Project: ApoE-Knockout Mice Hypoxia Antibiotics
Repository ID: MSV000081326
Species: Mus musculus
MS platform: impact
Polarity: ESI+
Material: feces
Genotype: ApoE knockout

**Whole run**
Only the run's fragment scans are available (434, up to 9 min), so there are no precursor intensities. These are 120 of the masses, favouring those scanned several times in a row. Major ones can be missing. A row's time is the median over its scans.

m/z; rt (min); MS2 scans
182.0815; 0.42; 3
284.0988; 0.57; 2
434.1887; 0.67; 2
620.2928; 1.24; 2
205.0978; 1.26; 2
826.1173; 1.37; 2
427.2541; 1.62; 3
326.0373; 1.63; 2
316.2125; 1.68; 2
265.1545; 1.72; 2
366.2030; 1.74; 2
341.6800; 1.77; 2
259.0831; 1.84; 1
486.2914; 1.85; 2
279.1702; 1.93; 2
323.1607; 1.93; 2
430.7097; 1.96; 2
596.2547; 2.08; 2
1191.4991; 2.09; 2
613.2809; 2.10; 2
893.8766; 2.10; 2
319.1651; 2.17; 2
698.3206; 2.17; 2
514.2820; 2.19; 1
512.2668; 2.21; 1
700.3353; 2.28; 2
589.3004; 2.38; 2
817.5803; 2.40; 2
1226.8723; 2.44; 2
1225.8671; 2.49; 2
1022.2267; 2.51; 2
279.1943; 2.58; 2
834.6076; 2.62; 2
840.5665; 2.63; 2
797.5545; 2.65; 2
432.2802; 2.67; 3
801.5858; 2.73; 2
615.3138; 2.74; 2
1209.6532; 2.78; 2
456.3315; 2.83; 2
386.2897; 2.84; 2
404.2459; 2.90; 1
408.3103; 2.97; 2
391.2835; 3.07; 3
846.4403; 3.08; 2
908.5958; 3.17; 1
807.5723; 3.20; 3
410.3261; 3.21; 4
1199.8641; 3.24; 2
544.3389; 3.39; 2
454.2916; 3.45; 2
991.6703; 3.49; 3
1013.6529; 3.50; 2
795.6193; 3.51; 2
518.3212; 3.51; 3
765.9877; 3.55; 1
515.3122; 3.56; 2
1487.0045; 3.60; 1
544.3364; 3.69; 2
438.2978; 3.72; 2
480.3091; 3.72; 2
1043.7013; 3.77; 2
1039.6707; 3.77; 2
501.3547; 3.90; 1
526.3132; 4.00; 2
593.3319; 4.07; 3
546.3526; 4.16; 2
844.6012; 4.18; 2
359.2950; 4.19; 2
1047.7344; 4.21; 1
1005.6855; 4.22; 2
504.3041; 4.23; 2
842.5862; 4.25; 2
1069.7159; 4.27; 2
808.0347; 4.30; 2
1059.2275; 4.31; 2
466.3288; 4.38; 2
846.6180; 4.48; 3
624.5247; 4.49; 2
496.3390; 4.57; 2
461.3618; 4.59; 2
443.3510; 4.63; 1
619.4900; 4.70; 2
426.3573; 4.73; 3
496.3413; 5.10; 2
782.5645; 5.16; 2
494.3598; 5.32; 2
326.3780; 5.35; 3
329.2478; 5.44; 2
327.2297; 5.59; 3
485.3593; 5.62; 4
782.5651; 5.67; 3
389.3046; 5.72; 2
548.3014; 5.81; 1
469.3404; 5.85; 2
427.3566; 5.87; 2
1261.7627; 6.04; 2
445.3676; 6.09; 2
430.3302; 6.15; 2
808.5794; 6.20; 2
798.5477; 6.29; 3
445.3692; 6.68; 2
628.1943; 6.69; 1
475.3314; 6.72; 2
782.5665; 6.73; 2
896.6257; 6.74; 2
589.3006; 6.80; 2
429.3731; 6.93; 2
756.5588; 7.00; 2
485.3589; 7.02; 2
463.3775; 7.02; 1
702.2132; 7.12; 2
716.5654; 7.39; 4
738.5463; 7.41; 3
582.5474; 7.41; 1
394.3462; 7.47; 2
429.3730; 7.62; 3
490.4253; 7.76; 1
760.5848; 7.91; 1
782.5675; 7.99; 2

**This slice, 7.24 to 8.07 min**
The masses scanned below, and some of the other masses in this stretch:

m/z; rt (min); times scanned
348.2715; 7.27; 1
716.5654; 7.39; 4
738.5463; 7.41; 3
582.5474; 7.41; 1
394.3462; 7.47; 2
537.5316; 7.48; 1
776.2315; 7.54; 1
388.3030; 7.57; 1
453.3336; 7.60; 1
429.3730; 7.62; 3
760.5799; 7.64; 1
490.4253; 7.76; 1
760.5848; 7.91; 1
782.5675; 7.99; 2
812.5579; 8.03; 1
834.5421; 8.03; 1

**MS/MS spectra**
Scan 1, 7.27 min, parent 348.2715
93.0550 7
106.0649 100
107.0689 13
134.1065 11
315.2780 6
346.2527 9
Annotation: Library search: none. Tentative formulas, best first: C22H38NS+ 0.10. Fragments with one fitting formula: 93.0550 C3H9O3+.

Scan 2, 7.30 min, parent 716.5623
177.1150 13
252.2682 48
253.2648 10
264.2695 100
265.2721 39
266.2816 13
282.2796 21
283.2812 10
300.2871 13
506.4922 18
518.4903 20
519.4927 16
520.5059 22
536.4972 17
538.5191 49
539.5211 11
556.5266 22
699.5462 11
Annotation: Likely formula C40H77NO9 ([M+H]+, ion C40H78NO9+). Likely class: Sphingolipids.
Peaks: 699.5462: C40H75O9+ (loss of NH3); 538.5191: C34H68NO3+; 520.5059: C34H66NO2+; 519.4927: C38H63+; 518.4903: C34H64NO2+; 506.4922: C33H64NO2+; 282.2796: C18H36NO+; 264.2695: C18H34N+; 252.2682: C17H34N+

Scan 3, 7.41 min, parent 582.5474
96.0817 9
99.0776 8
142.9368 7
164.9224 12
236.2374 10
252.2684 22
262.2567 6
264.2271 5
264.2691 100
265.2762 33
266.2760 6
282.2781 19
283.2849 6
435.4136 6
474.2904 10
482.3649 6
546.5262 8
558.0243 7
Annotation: Tentatively the lipid Cer 36:1;O3 (C36H71NO4, [M+H]+).
Peaks: 546.5262: C36H68NO2+ (loss of 2 H2O); 282.2781: C18H36NO+; 264.2691: C18H34N+; 252.2684: C17H34N+; 236.2374: C16H30N+; 96.0817: C6H10N+

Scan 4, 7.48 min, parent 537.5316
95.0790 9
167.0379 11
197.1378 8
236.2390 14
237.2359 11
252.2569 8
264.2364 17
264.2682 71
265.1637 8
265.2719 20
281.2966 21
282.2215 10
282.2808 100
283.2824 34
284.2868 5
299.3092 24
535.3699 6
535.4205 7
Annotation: Tentatively N-[2-(hexadecanoylamino)ethyl]hexadecanamide, CCCCCCCCCCCCCCCC(=O)NCCNC(=O)CCCCCCCCCCCCCCC or a related isomer (C34H68N2O2, [M+H]+). This scan alone may not settle the call.
Peaks: 282.2808: C18H36NO+; 281.2966: C18H37N2+; 264.2682: C18H34N+; 236.2390: C16H30N+

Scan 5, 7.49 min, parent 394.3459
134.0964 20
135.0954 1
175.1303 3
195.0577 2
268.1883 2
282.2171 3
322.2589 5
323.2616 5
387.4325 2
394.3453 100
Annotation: Likely DODPA, CC(C)(C)CC(C)(C)c1ccc(Nc2ccc(C(C)(C)CC(C)(C)C)cc2)cc1 or a close isomer (C28H43N, [M+H]+). This scan alone may not settle the call.
Peaks: 394.3453: precursor; 134.0964: C9H12N+
Candidates for C28H43N [M+H]+, with the chance of each: DODPA, CC(C)(C)CC(C)(C)c1ccc(Nc2ccc(C(C)(C)CC(C)(C)C)cc2)cc1 0.43; CCCCCC(C)(C)c1ccc(Nc2ccc(C(C)(C)CCCCC)cc2)cc1 0.12; CCC(C)(C)C(C)(C)c1ccc(Nc2ccc(C(C)(C)C(C)(C)CC)cc2)cc1 0.04; CCCC(C)C(C)(C)c1ccc(Nc2ccc(C(C)(C)C(C)CCC)cc2)cc1 0.03; not listed 0.38

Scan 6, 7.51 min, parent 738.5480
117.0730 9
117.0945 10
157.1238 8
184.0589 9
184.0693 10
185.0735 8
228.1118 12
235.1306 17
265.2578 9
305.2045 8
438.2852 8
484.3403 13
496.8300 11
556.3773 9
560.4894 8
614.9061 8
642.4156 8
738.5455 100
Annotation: This mass peaks at the same time as that of scan 2, and together they fit one molecule, C40H77NO9, as [M+H]+ there and [M+Na]+ here. From this scan alone: Tentative composition C42H77NO7P+. This scan alone may not settle the call.

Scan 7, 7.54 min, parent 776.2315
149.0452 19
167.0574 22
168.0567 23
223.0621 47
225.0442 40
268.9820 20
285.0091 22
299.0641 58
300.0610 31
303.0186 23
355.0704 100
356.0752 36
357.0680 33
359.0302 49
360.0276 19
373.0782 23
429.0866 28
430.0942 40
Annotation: Likely siloxane background ion.

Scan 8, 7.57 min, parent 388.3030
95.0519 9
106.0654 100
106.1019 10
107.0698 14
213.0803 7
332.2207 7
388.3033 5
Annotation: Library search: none. Tentative formulas, best first: C21H42NO5+ 0.12. Fragments with one fitting formula: 106.0654 C7H8N+.

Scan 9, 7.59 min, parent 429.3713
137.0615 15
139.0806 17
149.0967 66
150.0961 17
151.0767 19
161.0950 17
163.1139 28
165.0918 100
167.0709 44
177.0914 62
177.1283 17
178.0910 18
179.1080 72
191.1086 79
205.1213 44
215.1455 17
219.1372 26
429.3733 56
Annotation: Tentative composition C29H49O2+.
Peaks: 429.3733: precursor; 219.1372: C14H19O2+; 205.1213: C13H17O2+; 191.1086: C12H15O2+; 179.1080: C11H15O2+; 177.1283: C12H17O+; 177.0914: C11H13O2+; 165.0918: C10H13O2+; 151.0767: C9H11O2+; 149.0967: C10H13O+

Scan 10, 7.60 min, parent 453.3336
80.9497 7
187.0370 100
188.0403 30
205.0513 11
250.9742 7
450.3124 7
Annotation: Tentative composition C28H46NaO3+.
Peaks: 187.0370: C9H8NaO3+
Candidates for C28H46O3 [M+Na]+, with the chance of each: Cc1c(O)cc2c(c1C=O)OC(C)(CCCC(C)CCCC(C)CCCC(C)C)CC2 0.11; Cc1cc(O)c(C=O)c2c1OC(C)(CCCC(C)CCCC(C)CCCC(C)C)CC2 0.10; CC(=O)c1c(O)ccc2c1OC(C)(CCCC(C)CCCC(C)CCCC(C)C)CC2 0.06; CC(=O)c1cc2c(cc1O)OC(C)(CCCC(C)CCCC(C)CCCC(C)C)CC2 0.04; not listed 0.69

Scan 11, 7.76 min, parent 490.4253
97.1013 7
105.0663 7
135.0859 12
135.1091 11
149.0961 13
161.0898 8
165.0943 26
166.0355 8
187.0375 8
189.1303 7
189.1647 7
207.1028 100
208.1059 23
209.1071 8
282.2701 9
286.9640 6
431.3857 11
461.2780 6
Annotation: alpha-TOCHOPHERYL ACETATE, CC(=O)Oc1c(C)c(C)c2c(c1C)CCC(C)(CCCC(C)CCCC(C)CCCC(C)C)O2 or a close isomer (C31H52O3, [M+NH4]+). Likely class: Prenol lipids. This scan alone may not settle the call.
Peaks: 207.1028: C12H15O3+; 189.1647: C14H21+; 149.0961: C10H13O+; 97.1013: C7H13+
Candidates for C31H52O3 [M+NH4]+, with the chance of each: alpha-TOCHOPHERYL ACETATE, CC(=O)Oc1c(C)c(C)c2c(c1C)CCC(C)(CCCC(C)CCCC(C)CCCC(C)C)O2 0.25; CC(=O)Oc1c(C)c(C)c2c(c1C)CCC(C)(CCCCC(C)CCCC(C)CCC(C)C)O2 0.10; CCCCCCCCCCCCCCCCC1(C)CCc2c(C)c(OC(C)=O)c(C)c(C)c2O1 0.10; CCC(CCCC(C)CCCC(C)C)CCC1(C)CCc2c(C)c(OC(C)=O)c(C)c(C)c2O1 0.06; CCC(C)CCCC(C)CCCC(C)CCC1(C)CCc2c(C)c(OC(C)=O)c(C)c(C)c2O1 0.05; not listed 0.44

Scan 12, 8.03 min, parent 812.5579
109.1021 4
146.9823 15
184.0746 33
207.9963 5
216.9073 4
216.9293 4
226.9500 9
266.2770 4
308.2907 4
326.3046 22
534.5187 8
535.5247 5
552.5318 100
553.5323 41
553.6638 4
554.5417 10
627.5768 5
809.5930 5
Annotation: Likely formula C41H82NO12P ([M+H]+, ion C41H83NO12P+).
Peaks: 535.5247: C39H67+; 326.3046: C20H40NO2+; 184.0746: C5H15NO4P+; 109.1021: C8H13+

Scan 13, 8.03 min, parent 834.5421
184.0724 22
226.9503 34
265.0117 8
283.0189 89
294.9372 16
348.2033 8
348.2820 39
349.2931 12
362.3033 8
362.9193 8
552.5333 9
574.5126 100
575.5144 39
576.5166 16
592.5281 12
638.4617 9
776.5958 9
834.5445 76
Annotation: Elutes with scan 12, and together they fit one molecule, C41H82NO12P, as [M+H]+ there and [M+Na]+ here. Likely the lipid PI-Cer 35:0;O3 (C41H82NO12P, [M+Na]+). Another ion of the same compound would help confirm this.
Peaks: 834.5445: precursor; 638.4617: C34H65NNaO8+; 552.5333: C35H70NO3+; 349.2931: C19H41O5+; 348.2033: C16H30NO7+; 283.0189: C6H13NaO9P+

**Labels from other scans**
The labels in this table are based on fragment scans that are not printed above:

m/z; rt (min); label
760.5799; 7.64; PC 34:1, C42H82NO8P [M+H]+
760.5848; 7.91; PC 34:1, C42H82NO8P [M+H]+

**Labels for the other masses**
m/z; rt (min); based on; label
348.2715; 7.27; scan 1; unknown
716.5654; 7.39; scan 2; probably C40H77NO9 [M+H]+
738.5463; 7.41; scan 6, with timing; tentatively C42H77NO7P+, though it may just be [M+Na]+ of the molecule that gives 716.5654 (C40H77NO9)
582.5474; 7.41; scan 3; tentatively Cer 36:1;O3, C36H71NO4 [M+H]+
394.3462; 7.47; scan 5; likely DODPA or an isomer, C28H43N [M+H]+, usually a lab contaminant
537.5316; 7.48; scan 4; tentatively N-[2-(hexadecanoylamino)ethyl]hexadecanamide or an isomer, C34H68N2O2 [M+H]+, usually a lab contaminant
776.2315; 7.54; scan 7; probably a siloxane background ion
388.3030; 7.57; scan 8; unknown
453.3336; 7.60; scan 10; tentatively C28H46NaO3+
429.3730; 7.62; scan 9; tentatively C29H49O2+
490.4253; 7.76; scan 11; likely alpha-TOCHOPHERYL ACETATE or an isomer, C31H52O3 [M+NH4]+
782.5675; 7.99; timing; probably [M+Na]+ of the molecule that gives 760.5848 (PC 34:1)
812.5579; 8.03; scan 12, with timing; probably [M+H]+ of the molecule that gives 834.5421 (likely PI-Cer 35:0;O3)
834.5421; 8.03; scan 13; likely PI-Cer 35:0;O3, C41H82NO12P [M+Na]+

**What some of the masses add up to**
- At 7.91 min, 2 masses probably come from one molecule, PC 34:1 (C42H82NO8P): 760.5848 [M+H]+ and 782.5675 [M+Na]+.
- At 8.03 min, 2 masses probably come from one molecule, likely PI-Cer 35:0;O3 (C41H82NO12P): 834.5421 [M+Na]+ and 812.5579 [M+H]+.